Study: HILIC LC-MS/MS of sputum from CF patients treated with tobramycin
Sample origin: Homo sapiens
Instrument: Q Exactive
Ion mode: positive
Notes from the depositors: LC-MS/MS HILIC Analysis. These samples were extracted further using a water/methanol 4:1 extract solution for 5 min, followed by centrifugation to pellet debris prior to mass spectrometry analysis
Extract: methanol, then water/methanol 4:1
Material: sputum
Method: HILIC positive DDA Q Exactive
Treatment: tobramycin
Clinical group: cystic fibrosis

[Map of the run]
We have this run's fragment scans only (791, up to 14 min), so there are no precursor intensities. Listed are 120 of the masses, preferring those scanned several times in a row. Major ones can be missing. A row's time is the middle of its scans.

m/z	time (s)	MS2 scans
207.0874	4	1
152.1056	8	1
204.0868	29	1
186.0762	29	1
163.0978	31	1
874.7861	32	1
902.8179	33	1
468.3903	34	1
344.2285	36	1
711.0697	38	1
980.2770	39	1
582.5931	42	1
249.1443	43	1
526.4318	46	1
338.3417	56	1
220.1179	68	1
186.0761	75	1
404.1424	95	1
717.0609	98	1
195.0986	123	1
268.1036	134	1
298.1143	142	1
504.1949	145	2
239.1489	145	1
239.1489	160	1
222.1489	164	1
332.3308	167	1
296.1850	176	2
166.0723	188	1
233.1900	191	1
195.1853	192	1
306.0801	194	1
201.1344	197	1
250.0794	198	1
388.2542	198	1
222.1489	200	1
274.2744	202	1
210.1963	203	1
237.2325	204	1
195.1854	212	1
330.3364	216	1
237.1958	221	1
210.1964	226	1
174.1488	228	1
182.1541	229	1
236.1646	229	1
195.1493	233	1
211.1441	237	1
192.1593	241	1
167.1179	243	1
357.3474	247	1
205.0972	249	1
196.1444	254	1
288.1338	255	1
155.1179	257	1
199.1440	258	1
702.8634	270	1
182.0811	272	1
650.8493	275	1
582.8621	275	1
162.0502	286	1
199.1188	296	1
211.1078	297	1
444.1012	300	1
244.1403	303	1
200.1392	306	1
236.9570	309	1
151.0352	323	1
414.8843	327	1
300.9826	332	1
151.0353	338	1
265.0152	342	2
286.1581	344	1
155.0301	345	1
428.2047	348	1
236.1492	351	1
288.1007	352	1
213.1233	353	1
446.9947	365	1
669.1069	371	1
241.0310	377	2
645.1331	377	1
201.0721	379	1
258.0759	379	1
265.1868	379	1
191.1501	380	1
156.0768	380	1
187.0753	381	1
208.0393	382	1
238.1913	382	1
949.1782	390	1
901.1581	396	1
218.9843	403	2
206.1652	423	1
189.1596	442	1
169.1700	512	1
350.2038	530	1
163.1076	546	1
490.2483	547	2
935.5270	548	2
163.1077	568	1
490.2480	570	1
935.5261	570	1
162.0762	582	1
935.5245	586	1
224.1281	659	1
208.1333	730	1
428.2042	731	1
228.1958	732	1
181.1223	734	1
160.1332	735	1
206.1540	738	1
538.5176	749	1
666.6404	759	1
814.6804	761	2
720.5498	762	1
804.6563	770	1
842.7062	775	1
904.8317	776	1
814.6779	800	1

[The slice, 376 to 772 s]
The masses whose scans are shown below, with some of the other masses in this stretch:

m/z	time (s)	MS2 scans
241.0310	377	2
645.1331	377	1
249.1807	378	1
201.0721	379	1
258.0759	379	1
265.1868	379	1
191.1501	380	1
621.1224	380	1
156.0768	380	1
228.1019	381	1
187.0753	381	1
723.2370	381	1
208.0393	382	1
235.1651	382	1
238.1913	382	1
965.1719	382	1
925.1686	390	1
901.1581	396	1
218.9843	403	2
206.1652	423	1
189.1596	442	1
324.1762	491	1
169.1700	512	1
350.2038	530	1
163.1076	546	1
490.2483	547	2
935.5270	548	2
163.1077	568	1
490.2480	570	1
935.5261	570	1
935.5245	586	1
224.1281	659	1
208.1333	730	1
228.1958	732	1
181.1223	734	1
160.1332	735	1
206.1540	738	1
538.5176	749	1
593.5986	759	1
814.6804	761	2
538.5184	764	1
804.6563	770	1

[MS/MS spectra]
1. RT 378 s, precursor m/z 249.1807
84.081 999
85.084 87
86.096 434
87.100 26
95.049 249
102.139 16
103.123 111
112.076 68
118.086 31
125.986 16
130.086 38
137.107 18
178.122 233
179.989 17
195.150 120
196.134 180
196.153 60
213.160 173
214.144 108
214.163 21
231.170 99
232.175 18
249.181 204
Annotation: The ion is C11H25N2O4+. Confidence 0.98.
Peaks: 249.181: C11H25N2O4+ (precursor) | 231.170: C11H23N2O3+ (H2O lost) | 214.144: C11H20NO3+ (H2O + NH3 lost) | 213.160: C11H21N2O2+ (2 H2O lost) | 196.134: C11H18NO2+ (2 H2O + NH3 lost) | 195.150: C11H19N2O+ (3 H2O lost) | 178.122: C11H16NO+ | 112.076: C6H10NO+ | 103.123: C5H15N2+ | 95.049: C6H7O+ | 86.096: C5H12N+ | 84.081: C5H10N+

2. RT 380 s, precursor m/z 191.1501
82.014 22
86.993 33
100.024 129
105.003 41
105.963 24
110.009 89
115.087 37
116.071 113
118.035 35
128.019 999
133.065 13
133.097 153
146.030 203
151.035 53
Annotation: Low-mass fragments fit 133.097 C5H13N2O2+, 116.071 C5H10NO2+.

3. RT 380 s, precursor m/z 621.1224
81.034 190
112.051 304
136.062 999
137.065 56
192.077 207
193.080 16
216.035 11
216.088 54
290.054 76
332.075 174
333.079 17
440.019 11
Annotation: The ion is C19H27N8O12P2+. Confidence 0.98. Likely class: Pyrimidine nucleotides.
Peaks: 136.062: C5H6N5+ | 112.051: C4H6N3O+ | 81.034: C5H5O+

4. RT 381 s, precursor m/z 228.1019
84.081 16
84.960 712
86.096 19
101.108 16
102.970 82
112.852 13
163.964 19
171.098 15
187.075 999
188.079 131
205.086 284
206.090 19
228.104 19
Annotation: Tentative composition C14H14NO2+. Much of the strong signal is not assigned to this ion.

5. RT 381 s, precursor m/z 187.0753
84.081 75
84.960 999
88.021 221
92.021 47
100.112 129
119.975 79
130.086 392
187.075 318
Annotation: Tentative composition C12H11O2+. Possibly formed in the source. Much of the strong signal is not assigned to this ion.

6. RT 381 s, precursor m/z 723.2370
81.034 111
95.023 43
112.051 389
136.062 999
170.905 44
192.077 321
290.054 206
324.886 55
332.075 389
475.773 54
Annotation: Low-mass fragments fit 136.062 C5H6N5+, 112.051 C4H6N3O+, 81.034 C5H5O+.

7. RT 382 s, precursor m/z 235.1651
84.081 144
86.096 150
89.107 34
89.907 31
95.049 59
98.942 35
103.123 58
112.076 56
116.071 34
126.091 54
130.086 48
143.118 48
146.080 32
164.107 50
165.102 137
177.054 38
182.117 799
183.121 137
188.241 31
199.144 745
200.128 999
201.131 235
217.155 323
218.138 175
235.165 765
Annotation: Likely formula C10H22N2O4 ([M+H]+, ion C10H23N2O4+). Confidence 0.95.
Peaks: 235.165: C10H23N2O4+ (precursor) | 218.138: C10H20NO4+ (NH3 lost) | 217.155: C10H21N2O3+ (H2O lost) | 200.128: C10H18NO3+ (H2O + NH3 lost) | 199.144: C10H19N2O2+ (2 H2O lost) | 182.117: C10H16NO2+ (2 H2O + NH3 lost) | 165.102: C9H13N2O+ | 164.107: C10H14NO+ | 143.118: C7H15N2O+ (C3H8O3 lost) | 130.086: C6H12NO2+ | 126.091: C7H12NO+ | 112.076: C6H10NO+ | 103.123: C5H15N2+ | 95.049: C6H7O+ | 86.096: C5H12N+ | 84.081: C5H10N+

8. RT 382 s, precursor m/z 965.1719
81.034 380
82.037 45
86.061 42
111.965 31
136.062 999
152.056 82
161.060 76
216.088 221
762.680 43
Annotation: Low-mass fragments fit 136.062 C5H6N5+, 81.034 C5H5O+.

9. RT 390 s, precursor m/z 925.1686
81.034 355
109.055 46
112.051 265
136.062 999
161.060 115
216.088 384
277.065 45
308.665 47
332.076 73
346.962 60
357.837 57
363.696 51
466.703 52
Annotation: The ion is C29H40N10O19P3+. Confidence 0.92. Likely class: Pyrimidine nucleotides.
Peaks: 136.062: C5H6N5+ | 112.051: C4H6N3O+ | 81.034: C5H5O+

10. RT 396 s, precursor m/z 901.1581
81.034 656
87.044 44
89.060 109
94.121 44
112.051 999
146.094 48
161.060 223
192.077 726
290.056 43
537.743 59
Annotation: Low-mass fragments fit 112.051 C4H6N3O+, 89.060 C4H9O2+, 81.034 C5H5O+.

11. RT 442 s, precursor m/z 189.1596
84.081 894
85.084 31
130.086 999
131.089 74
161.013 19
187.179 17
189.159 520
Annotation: The ion is C9H21N2O2+. Confidence 1.00. Likely class: Carboxylic acids and derivatives.
Peaks: 189.159: C9H21N2O2+ (precursor) | 130.086: C6H12NO2+ (C3H9N lost) | 84.081: C5H10N+

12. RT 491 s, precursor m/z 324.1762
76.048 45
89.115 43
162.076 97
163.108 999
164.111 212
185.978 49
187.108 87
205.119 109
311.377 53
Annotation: Likely formula C12H25N3O7 ([M+H]+, ion C12H26N3O7+). Confidence 0.95. Likely class: Organooxygen compounds.
Peaks: 205.119: C8H17N2O4+ | 187.108: C8H15N2O3+ | 163.108: C6H15N2O3+ | 162.076: C6H12NO4+
Chance of each structure for C12H25N3O7 [M+H]+: 4-O-(6-Amino-6-deoxy-glucopyranosyl)-2-deoxy-streptamine, NCC1OC(OC2C(N)CC(N)C(O)C2O)C(O)C(O)C1O 0.21 | Paromamine, NC1CC(N)C(OC2OC(CO)C(O)C(O)C2N)C(O)C1O 0.19 | Tobramycin, fragment AB or degraded, NC1CC(N)C(OC2OC(CO)C(O)C(N)C2O)C(O)C1O 0.18 | none of these 0.42

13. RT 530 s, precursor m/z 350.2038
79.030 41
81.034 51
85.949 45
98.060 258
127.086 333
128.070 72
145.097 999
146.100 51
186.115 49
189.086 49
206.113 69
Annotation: Likely formula C13H27N5O6 ([M+H]+, ion C13H28N5O6+). Confidence 0.97. Likely class: Organooxygen compounds.
Peaks: 206.113: C7H16N3O4+ | 189.086: C7H13N2O4+ | 145.097: C6H13N2O2+ | 128.070: C6H10NO2+ | 127.086: C6H11N2O+ | 98.060: C5H8NO+ | 81.034: C5H5O+
Chance of each structure for C13H27N5O6 [M+H]+: NCC1OC(OC2C(N)CC(N)C(O)C2OC(N)=O)C(N)CC1O 0.21 | NCC1OC(OC2C(N)CC(N)C(OC(N)=O)C2O)C(N)CC1O (in silico) 0.09 | NCC1OC(OC2C(N)CC(NC(N)=O)C(O)C2O)C(N)CC1O (in silico) 0.04 | none of these 0.66

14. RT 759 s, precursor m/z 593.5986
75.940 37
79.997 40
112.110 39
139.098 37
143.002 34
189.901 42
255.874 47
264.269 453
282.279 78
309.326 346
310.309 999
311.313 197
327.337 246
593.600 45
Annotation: Likely formula C38H76N2O2 ([M+H]+, ion C38H77N2O2+). Confidence 0.96.
Peaks: 593.600: C38H77N2O2+ (precursor) | 327.337: C20H43N2O+ | 310.309: C20H40NO+ | 309.326: C20H41N2+ | 282.279: C18H36NO+ | 264.269: C18H34N+
Chance of each structure for C38H76N2O2 [M+H]+: CCCCCCCCCCCCCCCCCC(=O)NCCNC(=O)CCCCCCCCCCCCCCCCC 0.43 | N-(2-aminoethyl)-N-octadecanoyloctadecanamide, CCCCCCCCCCCCCCCCCC(=O)N(CCN)C(=O)CCCCCCCCCCCCCCCCC 0.12 | none of these 0.45

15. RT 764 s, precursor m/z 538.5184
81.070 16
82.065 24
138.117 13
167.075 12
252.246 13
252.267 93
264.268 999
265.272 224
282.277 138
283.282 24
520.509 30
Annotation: Likely formula C34H67NO3 ([M+H]+, ion C34H68NO3+). Confidence 0.96. Likely class: Sphingolipids.
Peaks: 264.268: C18H34N+

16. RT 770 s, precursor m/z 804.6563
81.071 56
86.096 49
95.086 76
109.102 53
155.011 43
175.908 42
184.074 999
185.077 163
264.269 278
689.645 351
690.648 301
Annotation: Low-mass fragments fit 109.102 C8H13+, 95.086 C7H11+.

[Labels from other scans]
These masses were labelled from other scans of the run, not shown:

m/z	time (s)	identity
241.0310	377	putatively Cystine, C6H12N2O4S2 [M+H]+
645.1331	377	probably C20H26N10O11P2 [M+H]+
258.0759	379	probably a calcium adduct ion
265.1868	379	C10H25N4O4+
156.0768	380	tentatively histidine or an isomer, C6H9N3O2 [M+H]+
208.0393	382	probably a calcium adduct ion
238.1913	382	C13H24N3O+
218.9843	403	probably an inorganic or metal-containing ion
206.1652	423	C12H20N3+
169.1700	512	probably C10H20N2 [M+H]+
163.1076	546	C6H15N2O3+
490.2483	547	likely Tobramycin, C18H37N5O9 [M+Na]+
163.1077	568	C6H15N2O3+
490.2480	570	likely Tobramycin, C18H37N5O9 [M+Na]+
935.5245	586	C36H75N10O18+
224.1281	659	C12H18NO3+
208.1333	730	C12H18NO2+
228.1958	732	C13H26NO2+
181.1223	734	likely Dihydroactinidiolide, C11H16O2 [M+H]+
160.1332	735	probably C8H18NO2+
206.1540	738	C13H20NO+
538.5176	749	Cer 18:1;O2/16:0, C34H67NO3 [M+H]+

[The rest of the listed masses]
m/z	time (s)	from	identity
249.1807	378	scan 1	C11H25N2O4+
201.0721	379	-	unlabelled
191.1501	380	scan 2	unlabelled
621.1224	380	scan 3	C19H27N8O12P2+
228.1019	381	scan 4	tentatively C14H14NO2+ (the spectrum may be mixed)
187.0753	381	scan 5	tentatively C12H11O2+ (the spectrum may be mixed)
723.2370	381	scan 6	unlabelled
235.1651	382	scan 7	probably C10H22N2O4 [M+H]+
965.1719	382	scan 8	unlabelled
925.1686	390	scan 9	C29H40N10O19P3+
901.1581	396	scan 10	unlabelled
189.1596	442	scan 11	C9H21N2O2+
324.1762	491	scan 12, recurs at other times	probably C12H25N3O7 [M+H]+ (perhaps background, or a peak's tail)
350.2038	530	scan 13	probably C13H27N5O6 [M+H]+
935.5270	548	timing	probably [2M+H]+ of the molecule that gives 490.2483 (likely Tobramycin)
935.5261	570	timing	probably [2M+H]+ of the molecule that gives 490.2480 (likely Tobramycin)
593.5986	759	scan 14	probably C38H76N2O2 [M+H]+
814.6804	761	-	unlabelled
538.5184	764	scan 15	probably C34H67NO3 [M+H]+
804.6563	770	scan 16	unlabelled

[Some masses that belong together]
- At 547 s, 2 masses probably come from one molecule, likely Tobramycin (C18H37N5O9): 490.2483 [M+Na]+ and 935.5270 [2M+H]+.
- At 570 s, 2 masses probably come from one molecule, likely Tobramycin (C18H37N5O9): 490.2480 [M+Na]+ and 935.5261 [2M+H]+.